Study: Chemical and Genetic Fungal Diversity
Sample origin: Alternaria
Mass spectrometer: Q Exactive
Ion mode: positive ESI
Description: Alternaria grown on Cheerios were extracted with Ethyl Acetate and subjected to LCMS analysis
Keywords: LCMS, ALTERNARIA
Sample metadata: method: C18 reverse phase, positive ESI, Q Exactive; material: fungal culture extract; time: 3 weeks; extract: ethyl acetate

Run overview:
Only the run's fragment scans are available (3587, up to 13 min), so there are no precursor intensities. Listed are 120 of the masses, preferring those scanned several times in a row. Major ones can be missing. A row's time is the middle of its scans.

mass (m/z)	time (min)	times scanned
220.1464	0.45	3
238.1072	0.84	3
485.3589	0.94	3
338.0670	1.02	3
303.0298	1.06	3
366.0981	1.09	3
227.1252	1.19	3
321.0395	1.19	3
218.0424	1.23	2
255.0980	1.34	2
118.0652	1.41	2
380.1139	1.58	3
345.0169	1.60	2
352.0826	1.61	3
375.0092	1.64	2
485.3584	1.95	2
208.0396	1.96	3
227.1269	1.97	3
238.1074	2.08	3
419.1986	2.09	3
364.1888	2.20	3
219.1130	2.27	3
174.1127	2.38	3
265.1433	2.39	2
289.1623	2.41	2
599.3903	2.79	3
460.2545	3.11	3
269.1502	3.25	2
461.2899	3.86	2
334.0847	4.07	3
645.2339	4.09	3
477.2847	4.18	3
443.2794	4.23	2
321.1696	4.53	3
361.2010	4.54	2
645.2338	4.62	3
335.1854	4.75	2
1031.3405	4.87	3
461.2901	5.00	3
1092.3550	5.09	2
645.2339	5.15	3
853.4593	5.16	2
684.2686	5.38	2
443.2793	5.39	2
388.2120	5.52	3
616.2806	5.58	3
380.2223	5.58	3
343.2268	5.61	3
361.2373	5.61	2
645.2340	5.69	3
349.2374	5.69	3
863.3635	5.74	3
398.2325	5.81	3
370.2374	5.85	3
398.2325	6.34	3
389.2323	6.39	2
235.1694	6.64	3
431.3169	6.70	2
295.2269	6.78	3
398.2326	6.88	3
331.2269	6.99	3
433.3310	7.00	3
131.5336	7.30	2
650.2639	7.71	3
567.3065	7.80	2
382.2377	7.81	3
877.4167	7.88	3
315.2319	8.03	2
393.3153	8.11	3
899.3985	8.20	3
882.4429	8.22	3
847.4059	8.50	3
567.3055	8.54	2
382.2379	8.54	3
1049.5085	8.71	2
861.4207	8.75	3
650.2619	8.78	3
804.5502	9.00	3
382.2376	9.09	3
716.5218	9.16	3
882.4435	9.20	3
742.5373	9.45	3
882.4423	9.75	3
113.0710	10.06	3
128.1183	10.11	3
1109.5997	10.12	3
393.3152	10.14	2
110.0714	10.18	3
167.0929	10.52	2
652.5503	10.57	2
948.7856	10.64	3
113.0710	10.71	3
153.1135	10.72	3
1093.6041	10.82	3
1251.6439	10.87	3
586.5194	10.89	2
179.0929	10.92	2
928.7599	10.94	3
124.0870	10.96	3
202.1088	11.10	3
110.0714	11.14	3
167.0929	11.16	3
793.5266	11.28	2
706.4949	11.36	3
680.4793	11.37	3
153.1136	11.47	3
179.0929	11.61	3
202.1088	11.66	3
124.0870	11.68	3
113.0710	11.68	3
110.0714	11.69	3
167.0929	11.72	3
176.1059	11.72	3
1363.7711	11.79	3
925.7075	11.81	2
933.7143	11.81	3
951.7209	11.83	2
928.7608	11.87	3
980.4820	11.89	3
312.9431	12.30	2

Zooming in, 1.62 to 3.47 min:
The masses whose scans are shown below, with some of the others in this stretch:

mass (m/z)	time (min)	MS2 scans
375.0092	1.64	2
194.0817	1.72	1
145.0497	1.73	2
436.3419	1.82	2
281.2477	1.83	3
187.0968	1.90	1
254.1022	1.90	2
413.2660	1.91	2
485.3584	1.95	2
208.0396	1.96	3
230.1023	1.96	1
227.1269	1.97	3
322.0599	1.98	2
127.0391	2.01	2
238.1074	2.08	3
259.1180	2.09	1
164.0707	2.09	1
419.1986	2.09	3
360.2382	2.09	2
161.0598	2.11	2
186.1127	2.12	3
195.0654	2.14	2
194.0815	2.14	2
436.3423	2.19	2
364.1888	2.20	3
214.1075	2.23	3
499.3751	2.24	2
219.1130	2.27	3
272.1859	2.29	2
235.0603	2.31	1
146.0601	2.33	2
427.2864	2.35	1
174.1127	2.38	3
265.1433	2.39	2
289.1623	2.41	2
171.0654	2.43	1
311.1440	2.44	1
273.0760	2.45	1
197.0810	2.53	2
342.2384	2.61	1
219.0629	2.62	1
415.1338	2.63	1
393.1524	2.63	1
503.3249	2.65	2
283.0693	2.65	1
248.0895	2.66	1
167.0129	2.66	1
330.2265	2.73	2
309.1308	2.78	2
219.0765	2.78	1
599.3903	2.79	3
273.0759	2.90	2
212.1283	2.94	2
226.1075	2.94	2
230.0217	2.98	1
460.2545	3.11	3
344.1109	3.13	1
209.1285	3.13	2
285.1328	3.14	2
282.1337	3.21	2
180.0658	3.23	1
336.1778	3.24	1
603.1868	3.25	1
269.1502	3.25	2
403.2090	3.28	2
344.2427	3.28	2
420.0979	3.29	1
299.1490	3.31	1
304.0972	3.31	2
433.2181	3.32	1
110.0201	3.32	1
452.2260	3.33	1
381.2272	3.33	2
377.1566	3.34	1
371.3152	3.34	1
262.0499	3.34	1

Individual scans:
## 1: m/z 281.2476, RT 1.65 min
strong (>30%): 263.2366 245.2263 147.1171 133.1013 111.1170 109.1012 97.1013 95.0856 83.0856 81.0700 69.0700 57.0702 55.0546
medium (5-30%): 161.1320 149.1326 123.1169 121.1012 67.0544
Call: Composition C18H33O2+; not identified further. Estimated probability 1.00. Likely class: Fatty Acyls.
Annotated peaks:
  m/z 55.0546 C4H7+
  m/z 57.0702 C4H9+
  m/z 67.0544 C5H7+
  m/z 69.0700 C5H9+
  m/z 81.0700 C6H9+
  m/z 83.0856 C6H11+
  m/z 95.0856 C7H11+
  m/z 97.1013 C7H13+
  m/z 109.1012 C8H13+
  m/z 111.1170 C8H15+
  m/z 121.1012 C9H13+
  m/z 123.1169 C9H15+
  m/z 133.1013 C10H13+
  m/z 147.1171 C11H15+
  m/z 149.1326 C11H17+
  m/z 245.2263 C18H29+ (2 H2O lost)
  m/z 263.2366 C18H31O+ (H2O lost)

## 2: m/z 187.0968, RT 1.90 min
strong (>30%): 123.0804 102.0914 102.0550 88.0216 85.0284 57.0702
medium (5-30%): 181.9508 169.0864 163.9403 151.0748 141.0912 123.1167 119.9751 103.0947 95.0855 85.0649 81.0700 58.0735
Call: C9H15O4+; most likely C9H14O4 as [M+H]+. No structure assigned. Estimated probability 0.94.
Annotated peaks:
  m/z 57.0702 C4H9+
  m/z 81.0700 C6H9+
  m/z 85.0284 C4H5O2+
  m/z 85.0649 C5H9O+
  m/z 95.0855 C7H11+ (C2H4O4 lost)
  m/z 123.0804 C8H11O+ (CH2O2 + H2O lost)
  m/z 141.0912 C8H13O2+ (CH2O2 lost)
  m/z 151.0748 C9H11O2+ (2 H2O lost)
  m/z 169.0864 C9H13O3+ (H2O lost)

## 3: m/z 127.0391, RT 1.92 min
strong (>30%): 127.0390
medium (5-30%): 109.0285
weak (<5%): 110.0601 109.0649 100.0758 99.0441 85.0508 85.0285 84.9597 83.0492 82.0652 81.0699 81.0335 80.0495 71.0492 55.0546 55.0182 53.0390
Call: Composition C6H7O3+; not identified further. Estimated probability 1.00.
Annotated peaks:
  m/z 53.0390 C4H5+ (C2H2O3 lost)
  m/z 55.0182 C3H3O+ (C3H4O2 lost)
  m/z 55.0546 C4H7+ (C2O3 lost)
  m/z 71.0492 C4H7O+ (C2O2 lost)
  m/z 81.0335 C5H5O+ (CH2O2 lost)
  m/z 83.0492 C5H7O+ (CO2 lost)
  m/z 85.0285 C4H5O2+ (C2H2O lost)
  m/z 99.0441 C5H7O2+ (CO lost)
  m/z 109.0285 C6H5O2+ (H2O lost)
  m/z 127.0390 C6H7O3+ (precursor)

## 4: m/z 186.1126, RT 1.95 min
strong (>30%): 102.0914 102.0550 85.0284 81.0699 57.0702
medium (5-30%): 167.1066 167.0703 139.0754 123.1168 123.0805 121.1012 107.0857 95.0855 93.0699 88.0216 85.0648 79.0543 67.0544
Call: Composition C9H16NO3+; not identified further. Estimated probability 0.96.
Annotated peaks:
  m/z 57.0702 C4H9+
  m/z 67.0544 C5H7+
  m/z 79.0543 C6H7+
  m/z 81.0699 C6H9+
  m/z 85.0284 C4H5O2+
  m/z 85.0648 C5H9O+
  m/z 93.0699 C7H9+ (C2H7NO3 lost)
  m/z 95.0855 C7H11+ (C2H5NO3 lost)
  m/z 102.0550 C4H8NO2+ (C5H8O lost)
  m/z 102.0914 C5H12NO+ (C4H4O2 lost)
  m/z 107.0857 C8H11+ (CH5NO3 lost)
  m/z 123.0805 C8H11O+ (CH5NO2 lost)
  m/z 139.0754 C8H11O2+ (CH5NO lost)

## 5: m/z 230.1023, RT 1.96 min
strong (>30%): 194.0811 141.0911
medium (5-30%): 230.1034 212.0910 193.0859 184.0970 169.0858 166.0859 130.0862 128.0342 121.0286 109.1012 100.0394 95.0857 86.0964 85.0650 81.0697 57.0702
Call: Composition C10H16NO5+; not identified further. Possibly formed in the source. Estimated probability 0.99.
Annotated peaks:
  m/z 57.0702 C4H9+
  m/z 81.0697 C6H9+
  m/z 85.0650 C5H9O+
  m/z 86.0964 C5H12N+
  m/z 95.0857 C7H11+
  m/z 100.0394 C4H6NO2+
  m/z 109.1012 C8H13+
  m/z 121.0286 C7H5O2+
  m/z 128.0342 C5H6NO3+
  m/z 130.0862 C6H12NO2+
  m/z 141.0911 C8H13O2+ (C2H3NO3 lost)
  m/z 166.0859 C9H12NO2+ (CH2O2 + H2O lost)
  m/z 169.0858 C9H13O3+ (CH3NO2 lost)
  m/z 184.0970 C9H14NO3+ (CH2O2 lost)
  m/z 194.0811 C10H12NO3+ (2 H2O lost)
  m/z 212.0910 C10H14NO4+ (H2O lost)
  m/z 230.1034 C10H16NO5+ (precursor)

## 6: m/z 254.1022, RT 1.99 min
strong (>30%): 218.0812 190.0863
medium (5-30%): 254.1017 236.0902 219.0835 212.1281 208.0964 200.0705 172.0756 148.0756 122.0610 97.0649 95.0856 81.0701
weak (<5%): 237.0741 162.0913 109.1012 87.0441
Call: Composition C12H16NO5+; not identified further. Estimated probability 1.00.
Candidates for C12H15NO5 [M+H]+, with the chance of each:
  O=Cc1ccc2n1CC1(CC(O)C(O)CO1)OC2 12%
  other 88%
Annotated peaks:
  m/z 81.0701 C6H9+
  m/z 87.0441 C4H7O2+
  m/z 95.0856 C7H11+
  m/z 97.0649 C6H9O+
  m/z 109.1012 C8H13+
  m/z 122.0610 C7H8NO+
  m/z 148.0756 C9H10NO+
  m/z 162.0913 C10H12NO+ (C2H4O4 lost)
  m/z 172.0756 C11H10NO+
  m/z 190.0863 C11H12NO2+ (CH2O2 + H2O lost)
  m/z 200.0705 C12H10NO2+ (3 H2O lost)
  m/z 208.0964 C11H14NO3+ (CH2O2 lost)
  m/z 218.0812 C12H12NO3+ (2 H2O lost)
  m/z 254.1017 C12H16NO5+ (precursor)

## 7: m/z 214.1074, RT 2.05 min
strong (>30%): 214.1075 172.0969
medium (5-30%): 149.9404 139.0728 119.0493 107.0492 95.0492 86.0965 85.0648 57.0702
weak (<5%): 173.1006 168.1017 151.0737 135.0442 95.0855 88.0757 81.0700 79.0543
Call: Composition C10H16NO4+; not identified further. Estimated probability 1.00.
Annotated peaks:
  m/z 57.0702 C4H9+
  m/z 79.0543 C6H7+
  m/z 81.0700 C6H9+
  m/z 85.0648 C5H9O+
  m/z 95.0492 C6H7O+
  m/z 107.0492 C7H7O+
  m/z 119.0493 C8H7O+
  m/z 172.0969 C8H14NO3+ (C2H2O lost)
  m/z 214.1075 C10H16NO4+ (precursor)

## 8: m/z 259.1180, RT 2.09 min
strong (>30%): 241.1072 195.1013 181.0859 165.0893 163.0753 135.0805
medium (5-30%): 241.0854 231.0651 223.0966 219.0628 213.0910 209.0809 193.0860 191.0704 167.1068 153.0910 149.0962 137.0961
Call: C12H19O6+; most likely C12H18O6 as [M+H]+. No structure assigned. Estimated probability 0.95.
Annotated peaks:
  m/z 135.0805 C9H11O+
  m/z 137.0961 C9H13O+
  m/z 149.0962 C10H13O+
  m/z 153.0910 C9H13O2+
  m/z 163.0753 C10H11O2+
  m/z 167.1068 C10H15O2+ (C2H4O4 lost)
  m/z 181.0859 C10H13O3+ (C2H6O3 lost)
  m/z 191.0704 C11H11O3+
  m/z 193.0860 C11H13O3+
  m/z 195.1013 C11H15O3+ (CH2O2 + H2O lost)
  m/z 209.0809 C11H13O4+
  m/z 223.0966 C12H15O4+ (2 H2O lost)
  m/z 241.1072 C12H17O5+ (H2O lost)

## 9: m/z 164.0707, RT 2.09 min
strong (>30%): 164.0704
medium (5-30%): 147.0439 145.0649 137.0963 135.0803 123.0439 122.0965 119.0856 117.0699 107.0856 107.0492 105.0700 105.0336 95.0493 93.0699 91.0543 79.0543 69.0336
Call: Composition C9H10NO2+; not identified further. Estimated probability 0.97.
Annotated peaks:
  m/z 69.0336 C4H5O+ (C5H5NO lost)
  m/z 79.0543 C6H7+ (C3H3NO2 lost)
  m/z 91.0543 C7H7+ (C2H3NO2 lost)
  m/z 93.0699 C7H9+ (C2HNO2 lost)
  m/z 95.0493 C6H7O+ (C3H3NO lost)
  m/z 105.0336 C7H5O+ (C2H5NO lost)
  m/z 105.0700 C8H9+ (CHNO2 lost)
  m/z 107.0492 C7H7O+ (C2H3NO lost)
  m/z 123.0439 C7H7O2+ (C2H3N lost)
  m/z 147.0439 C9H7O2+ (NH3 lost)
  m/z 164.0704 C9H10NO2+ (precursor)

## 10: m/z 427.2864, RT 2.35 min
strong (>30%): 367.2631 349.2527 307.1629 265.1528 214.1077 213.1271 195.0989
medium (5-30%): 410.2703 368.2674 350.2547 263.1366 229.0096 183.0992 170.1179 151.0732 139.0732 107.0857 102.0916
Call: Low-mass fragments fit 170.1179 C9H16NO2+, 107.0857 C8H11+, 102.0916 C5H12NO+.

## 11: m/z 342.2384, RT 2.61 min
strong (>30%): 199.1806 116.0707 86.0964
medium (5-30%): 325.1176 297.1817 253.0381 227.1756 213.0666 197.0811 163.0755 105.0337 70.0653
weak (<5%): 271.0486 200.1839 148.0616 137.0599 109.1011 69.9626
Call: [M+H]+ of C17H31N3O4; a weak lead is Ile-Ile-Pro, CCC(C)C(N)C(=O)NC(C(=O)N1CCCC1C(=O)O)C(C)CC or something close to it. Estimated probability 0.52.
Candidates for C17H31N3O4 [M+H]+, with the chance of each:
  Ile-Ile-Pro, CCC(C)C(N)C(=O)NC(C(=O)N1CCCC1C(=O)O)C(C)CC 24%
  Ile-Leu-Pro, CCC(C)C(N)C(=O)NC(CC(C)C)C(=O)N1CCCC1C(=O)O 8%
  Leu-Ile-Pro, CCC(C)C(NC(=O)C(N)CC(C)C)C(=O)N1CCCC1C(=O)O 5%
  Leu-Leu-Pro, CC(C)CC(N)C(=O)NC(CC(C)C)C(=O)N1CCCC1C(=O)O 5%
  other 58%
Annotated peaks:
  m/z 70.0653 C4H8N+
  m/z 86.0964 C5H12N+
  m/z 105.0337 C7H5O+
  m/z 109.1011 C8H13+
  m/z 116.0707 C5H10NO2+
  m/z 163.0755 C10H11O2+
  m/z 197.0811 C10H13O4+
  m/z 199.1806 C11H23N2O+
  m/z 227.1756 C12H23N2O2+
  m/z 297.1817 C15H25N2O4+ (C2H7N lost)

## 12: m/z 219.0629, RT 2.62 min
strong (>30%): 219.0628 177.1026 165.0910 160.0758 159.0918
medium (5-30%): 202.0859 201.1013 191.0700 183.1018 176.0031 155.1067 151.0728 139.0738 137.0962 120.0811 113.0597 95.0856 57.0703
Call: Best ion formula, uncertain: C10H12NaO4+. This scan alone may not settle the call. Some main peaks are unassigned, so the spectrum may be mixed.

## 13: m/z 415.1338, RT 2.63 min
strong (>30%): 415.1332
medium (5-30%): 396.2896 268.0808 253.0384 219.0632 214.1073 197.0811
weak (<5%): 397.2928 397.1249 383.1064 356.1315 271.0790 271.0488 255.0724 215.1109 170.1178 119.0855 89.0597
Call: Best ion formula, uncertain: C16H20N6NaO6+. Another ion of the same compound would help confirm this. Estimated probability 0.87.
Annotated peaks:
  m/z 89.0597 C4H9O2+
  m/z 119.0855 C9H11+
  m/z 170.1178 C9H16NO2+
  m/z 197.0811 C10H13O4+
  m/z 255.0724 C9H11N4O5+
  m/z 271.0790 C8H11N6O5+
  m/z 383.1064 C15H16N6NaO5+ (CH4O lost)
  m/z 415.1332 C16H20N6NaO6+ (precursor)

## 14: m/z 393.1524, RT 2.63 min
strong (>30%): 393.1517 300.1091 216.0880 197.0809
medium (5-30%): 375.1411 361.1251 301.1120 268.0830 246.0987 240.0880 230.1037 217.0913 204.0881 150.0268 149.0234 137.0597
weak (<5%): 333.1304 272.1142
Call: [M+H]+ of C16H20N6O6; best candidate, uncertain: COC(=O)NC(C(=O)OC)C(O)Cc1c(C)nc2n(C)c3nc[nH]c3c(=O)n12. This scan alone may not settle the call. Estimated probability 0.60.
Candidates for C16H20N6O6 [M+H]+, with the chance of each:
  COC(=O)NC(C(=O)OC)C(O)Cc1c(C)nc2n(C)c3nc[nH]c3c(=O)n12 60%
  other 40%
Annotated peaks:
  m/z 137.0597 C8H9O2+
  m/z 149.0234 C8H5O3+
  m/z 197.0809 C10H13O4+
  m/z 204.0881 C9H10N5O+
  m/z 216.0880 C10H10N5O+
  m/z 230.1037 C11H12N5O+
  m/z 240.0880 C12H10N5O+
  m/z 246.0987 C11H12N5O2+
  m/z 268.0830 C13H10N5O2+
  m/z 272.1142 C13H14N5O2+
  m/z 300.1091 C14H14N5O3+ (C2H7NO3 lost)
  m/z 333.1304 C14H17N6O4+ (C2H4O2 lost)
  m/z 361.1251 C15H17N6O5+ (CH4O lost)
  m/z 375.1411 C16H19N6O5+ (H2O lost)
  m/z 393.1517 C16H21N6O6+ (precursor)

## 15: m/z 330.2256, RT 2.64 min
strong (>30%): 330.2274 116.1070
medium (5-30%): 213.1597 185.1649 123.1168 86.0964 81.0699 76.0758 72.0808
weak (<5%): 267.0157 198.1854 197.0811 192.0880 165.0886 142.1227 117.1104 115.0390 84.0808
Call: Low-mass fragments fit 123.1168 C9H15+, 116.1070 C6H14NO+, 86.0964 C5H12N+, 81.0699 C6H9+, 76.0758 C3H10NO+, 72.0808 C4H10N+.

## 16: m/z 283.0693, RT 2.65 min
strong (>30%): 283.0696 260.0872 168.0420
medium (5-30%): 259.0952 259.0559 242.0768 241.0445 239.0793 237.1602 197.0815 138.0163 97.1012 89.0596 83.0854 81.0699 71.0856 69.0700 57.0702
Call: Best ion formula, uncertain: C13H12N2NaO4+.

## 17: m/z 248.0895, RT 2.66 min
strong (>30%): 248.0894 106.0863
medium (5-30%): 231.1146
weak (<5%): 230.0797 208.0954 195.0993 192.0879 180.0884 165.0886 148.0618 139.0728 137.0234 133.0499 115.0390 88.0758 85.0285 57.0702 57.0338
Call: Best ion formula, uncertain: C11H15NNaO4+. Estimated probability 0.81.
Annotated peaks:
  m/z 57.0338 C3H5O+
  m/z 57.0702 C4H9+
  m/z 85.0285 C4H5O2+
  m/z 88.0758 C4H10NO+
  m/z 106.0863 C4H12NO2+
  m/z 115.0390 C5H7O3+
  m/z 133.0499 C5H9O4+
  m/z 139.0728 C6H12NaO2+
  m/z 165.0886 C8H14NaO2+ (C3HNO2 lost)
  m/z 230.0797 C11H13NNaO3+ (H2O lost)
  m/z 248.0894 C11H15NNaO4+ (precursor)

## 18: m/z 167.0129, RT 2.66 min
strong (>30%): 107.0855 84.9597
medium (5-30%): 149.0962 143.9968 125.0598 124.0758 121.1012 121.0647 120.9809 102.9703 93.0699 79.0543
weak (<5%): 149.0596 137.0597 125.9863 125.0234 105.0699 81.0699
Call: Likely calcium adduct ion: CaC5H7N2O2+. This scan alone may not settle the call. Estimated probability 0.87.

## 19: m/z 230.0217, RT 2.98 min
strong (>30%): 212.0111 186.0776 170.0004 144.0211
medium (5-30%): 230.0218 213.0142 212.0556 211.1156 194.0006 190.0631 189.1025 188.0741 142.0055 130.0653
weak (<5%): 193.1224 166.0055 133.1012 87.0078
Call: C9H9ClNO4+; most likely C9H8ClNO4 as [M+H]+. No structure assigned. Estimated probability 0.96.
Candidates for C9H8ClNO4 [M+H]+, with the chance of each:
  3-(5-chloro-2-hydroxyanilino)-3-oxopropanoic acid, O=C(O)CC(=O)Nc1cc(Cl)ccc1O 22%
  other 78%
Annotated peaks:
  m/z 142.0055 C6H5ClNO+ (C3H4O3 lost)
  m/z 144.0211 C6H7ClNO+ (C3H2O3 lost)
  m/z 170.0004 C7H5ClNO2+ (C2H4O2 lost)
  m/z 194.0006 C9H5ClNO2+ (2 H2O lost)
  m/z 212.0111 C9H7ClNO3+ (H2O lost)
  m/z 230.0218 C9H9ClNO4+ (precursor)

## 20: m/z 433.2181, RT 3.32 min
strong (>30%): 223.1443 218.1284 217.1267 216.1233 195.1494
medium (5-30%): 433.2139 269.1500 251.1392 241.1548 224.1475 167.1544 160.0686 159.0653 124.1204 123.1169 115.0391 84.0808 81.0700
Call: Low-mass fragments fit 167.1544 C10H19N2+, 159.0653 C7H11O4+, 123.1169 C9H15+, 115.0391 C5H7O3+, 84.0808 C5H10N+, 81.0700 C6H9+.

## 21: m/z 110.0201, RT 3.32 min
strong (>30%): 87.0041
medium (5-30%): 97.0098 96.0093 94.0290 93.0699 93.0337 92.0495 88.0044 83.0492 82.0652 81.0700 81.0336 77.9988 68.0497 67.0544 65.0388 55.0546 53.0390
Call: Low-mass fragments fit 65.0388 C5H5+.

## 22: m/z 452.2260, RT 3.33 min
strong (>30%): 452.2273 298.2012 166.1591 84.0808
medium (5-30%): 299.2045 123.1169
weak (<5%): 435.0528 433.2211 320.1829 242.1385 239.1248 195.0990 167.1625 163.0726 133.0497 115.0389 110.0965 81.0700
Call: [M+Na]+ of C21H35NO8; best candidate, uncertain: COC(=O)CCC(=O)OCCN1C(C)(C)CC(OC(=O)CCC(=O)OC)CC1(C)C. Estimated probability 0.52.
Candidates for C21H35NO8 [M+Na]+, with the chance of each:
  COC(=O)CCC(=O)OCCN1C(C)(C)CC(OC(=O)CCC(=O)OC)CC1(C)C 52%
  other 48%
Annotated peaks:
  m/z 84.0808 C5H10N+
  m/z 123.1169 C9H15+
  m/z 166.1591 C11H20N+
  m/z 298.2012 C16H28NO4+
  m/z 452.2273 C21H35NNaO8+ (precursor)

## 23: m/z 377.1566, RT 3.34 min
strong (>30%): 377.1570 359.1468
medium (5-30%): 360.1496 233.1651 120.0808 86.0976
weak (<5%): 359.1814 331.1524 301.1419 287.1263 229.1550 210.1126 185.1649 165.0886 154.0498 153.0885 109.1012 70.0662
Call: Precursor loses H2O to 359.1468. Low-mass fragments fit 154.0498 C7H8NO3+, 120.0808 C8H10N+, 109.1012 C8H13+. Commonly read as 120.0808 (phenylalanine immonium), though other structures fit.

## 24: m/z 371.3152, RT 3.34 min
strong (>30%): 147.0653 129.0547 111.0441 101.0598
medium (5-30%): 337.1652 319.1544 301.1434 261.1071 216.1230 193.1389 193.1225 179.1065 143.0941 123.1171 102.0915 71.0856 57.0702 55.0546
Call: Likely Di(2-ethylhexyl) adipate, CCCCC(CC)COC(=O)CCCCC(=O)OCC(CC)CCCC (C22H42O4, [M+H]+). Estimated probability 0.84. Likely class: Fatty Acyls.
Candidates for C22H42O4 [M+H]+, with the chance of each:
  Di(2-ethylhexyl) adipate, CCCCC(CC)COC(=O)CCCCC(=O)OCC(CC)CCCC 84%
  other 16%
Annotated peaks:
  m/z 55.0546 C4H7+
  m/z 57.0702 C4H9+ from *CCCC
  m/z 71.0856 C5H11+
  m/z 101.0598 C5H9O2+
  m/z 111.0441 C6H7O2+
  m/z 123.1171 C9H15+
  m/z 129.0547 C6H9O3+
  m/z 147.0653 C6H11O4+
  m/z 179.1065 C11H15O2+
  m/z 193.1225 C12H17O2+

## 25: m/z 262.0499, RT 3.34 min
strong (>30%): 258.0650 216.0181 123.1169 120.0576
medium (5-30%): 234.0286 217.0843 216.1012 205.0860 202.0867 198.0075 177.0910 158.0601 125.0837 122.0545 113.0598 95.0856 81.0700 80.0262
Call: Low-mass fragments fit 113.0598 C6H9O2+, 81.0700 C6H9+.

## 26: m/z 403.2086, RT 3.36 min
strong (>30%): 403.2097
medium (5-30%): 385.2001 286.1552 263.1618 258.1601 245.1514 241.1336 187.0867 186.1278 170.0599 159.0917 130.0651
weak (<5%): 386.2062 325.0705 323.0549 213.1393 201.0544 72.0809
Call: C21H32NaO6+; most likely C21H32O6 as [M+Na]+. No structure assigned.

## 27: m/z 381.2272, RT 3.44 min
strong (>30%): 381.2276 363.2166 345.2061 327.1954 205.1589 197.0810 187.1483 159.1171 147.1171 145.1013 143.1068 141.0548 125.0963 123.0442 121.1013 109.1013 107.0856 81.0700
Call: Comes out with scan 26, and together they fit one molecule, C21H32O6, as [M+Na]+ there and [M+H]+ here. That would make the ion C21H33O6+.
Annotated peaks:
  m/z 81.0700 C6H9+
  m/z 107.0856 C8H11+
  m/z 109.1013 C8H13+
  m/z 121.1013 C9H13+
  m/z 123.0442 C7H7O2+
  m/z 125.0963 C8H13O+
  m/z 141.0548 C7H9O3+
  m/z 143.1068 C8H15O2+
  m/z 145.1013 C11H13+
  m/z 147.1171 C11H15+
  m/z 159.1171 C12H15+
  m/z 187.1483 C14H19+
  m/z 197.0810 C10H13O4+
  m/z 205.1589 C14H21O+
  m/z 327.1954 C21H27O3+ (3 H2O lost)
  m/z 345.2061 C21H29O4+ (2 H2O lost)
  m/z 363.2166 C21H31O5+ (H2O lost)
  m/z 381.2276 C21H33O6+ (precursor)

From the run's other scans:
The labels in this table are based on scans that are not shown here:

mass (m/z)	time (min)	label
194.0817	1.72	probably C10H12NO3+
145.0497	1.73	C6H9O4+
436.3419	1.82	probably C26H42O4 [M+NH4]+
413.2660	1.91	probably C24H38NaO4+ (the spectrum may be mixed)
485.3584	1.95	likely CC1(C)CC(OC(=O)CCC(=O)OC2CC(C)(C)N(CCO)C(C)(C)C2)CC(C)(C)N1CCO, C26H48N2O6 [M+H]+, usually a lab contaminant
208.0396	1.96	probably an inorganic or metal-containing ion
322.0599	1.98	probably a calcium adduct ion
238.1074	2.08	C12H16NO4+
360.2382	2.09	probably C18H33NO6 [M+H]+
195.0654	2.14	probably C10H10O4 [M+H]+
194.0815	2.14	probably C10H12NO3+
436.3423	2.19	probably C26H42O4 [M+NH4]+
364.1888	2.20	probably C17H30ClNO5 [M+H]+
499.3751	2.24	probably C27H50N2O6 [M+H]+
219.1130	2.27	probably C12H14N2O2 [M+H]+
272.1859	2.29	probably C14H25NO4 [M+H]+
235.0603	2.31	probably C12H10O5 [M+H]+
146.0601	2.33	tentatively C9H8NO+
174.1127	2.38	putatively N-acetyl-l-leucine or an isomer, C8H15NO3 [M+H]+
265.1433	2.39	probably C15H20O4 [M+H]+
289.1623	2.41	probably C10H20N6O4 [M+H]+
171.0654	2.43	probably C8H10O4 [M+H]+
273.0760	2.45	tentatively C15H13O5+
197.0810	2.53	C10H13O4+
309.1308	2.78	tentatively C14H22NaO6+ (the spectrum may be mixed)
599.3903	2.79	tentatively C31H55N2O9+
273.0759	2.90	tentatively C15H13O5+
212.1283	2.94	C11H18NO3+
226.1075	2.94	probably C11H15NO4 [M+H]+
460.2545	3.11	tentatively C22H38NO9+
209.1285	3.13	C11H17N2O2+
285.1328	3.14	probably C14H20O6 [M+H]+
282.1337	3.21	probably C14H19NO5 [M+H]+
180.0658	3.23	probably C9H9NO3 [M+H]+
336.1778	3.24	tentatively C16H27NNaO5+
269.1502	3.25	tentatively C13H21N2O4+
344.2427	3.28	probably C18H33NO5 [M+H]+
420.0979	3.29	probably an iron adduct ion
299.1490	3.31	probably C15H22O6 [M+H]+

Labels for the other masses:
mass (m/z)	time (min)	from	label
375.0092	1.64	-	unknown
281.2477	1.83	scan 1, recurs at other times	C18H33O2+ (perhaps background, or a peak's tail)
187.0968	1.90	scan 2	probably C9H14O4 [M+H]+
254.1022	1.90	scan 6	C12H16NO5+
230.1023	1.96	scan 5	C10H16NO5+
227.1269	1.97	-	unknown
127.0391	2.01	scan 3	C6H7O3+
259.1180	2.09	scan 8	probably C12H18O6 [M+H]+
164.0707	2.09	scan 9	C9H10NO2+
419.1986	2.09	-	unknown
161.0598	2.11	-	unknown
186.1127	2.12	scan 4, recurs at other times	C9H16NO3+ (perhaps background, or a peak's tail)
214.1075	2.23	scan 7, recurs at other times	C10H16NO4+ (perhaps background, or a peak's tail)
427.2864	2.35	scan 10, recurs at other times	unknown (perhaps background, or a peak's tail)
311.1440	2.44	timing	probably [M+Na]+ of the molecule that gives 289.1623 (C10H20N6O4)
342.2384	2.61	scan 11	tentatively Ile-Ile-Pro or an isomer, C17H31N3O4 [M+H]+
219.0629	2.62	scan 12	tentatively C10H12NaO4+ (the spectrum may be mixed)
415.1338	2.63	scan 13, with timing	probably [M+Na]+ of the molecule that gives 393.1524 (C16H20N6O6)
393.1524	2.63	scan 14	tentatively COC(=O)NC(C(=O)OC)C(O)Cc1c(C)nc2n(C)c3nc[nH]c3c(=O)n12, C16H20N6O6 [M+H]+
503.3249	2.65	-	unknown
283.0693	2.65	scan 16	tentatively C13H12N2NaO4+
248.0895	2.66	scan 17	tentatively C11H15NNaO4+
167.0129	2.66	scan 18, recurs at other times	probably a calcium adduct ion (perhaps background, or a peak's tail)
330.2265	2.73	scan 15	unknown
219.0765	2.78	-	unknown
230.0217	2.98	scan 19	probably C9H8ClNO4 [M+H]+
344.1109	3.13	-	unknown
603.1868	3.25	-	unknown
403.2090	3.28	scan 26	probably C21H32O6 [M+Na]+
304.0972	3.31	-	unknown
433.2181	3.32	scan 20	unknown
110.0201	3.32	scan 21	unknown
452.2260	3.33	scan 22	tentatively COC(=O)CCC(=O)OCCN1C(C)(C)CC(OC(=O)CCC(=O)OC)CC1(C)C, C21H35NO8 [M+Na]+, usually a lab contaminant
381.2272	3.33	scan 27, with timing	probably [M+H]+ of the molecule that gives 403.2090 (C21H32O6)
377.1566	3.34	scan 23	unknown
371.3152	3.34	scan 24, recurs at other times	likely Di(2-ethylhexyl) adipate, C22H42O4 [M+H]+, usually a lab contaminant (perhaps background, or a peak's tail)
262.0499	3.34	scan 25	unknown

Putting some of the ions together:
- At 2.41 min, 2 masses probably come from one molecule, C10H20N6O4: 289.1623 [M+H]+ and 311.1440 [M+Na]+.
- At 2.63 min, 2 masses probably come from one molecule, tentatively COC(=O)NC(C(=O)OC)C(O)Cc1c(C)nc2n(C)c3nc[nH]c3c(=O)n12 (C16H20N6O6): 393.1524 [M+H]+ and 415.1338 [M+Na]+.
- At 3.28 min, 2 masses probably come from one molecule, C21H32O6: 403.2090 [M+Na]+ and 381.2272 [M+H]+.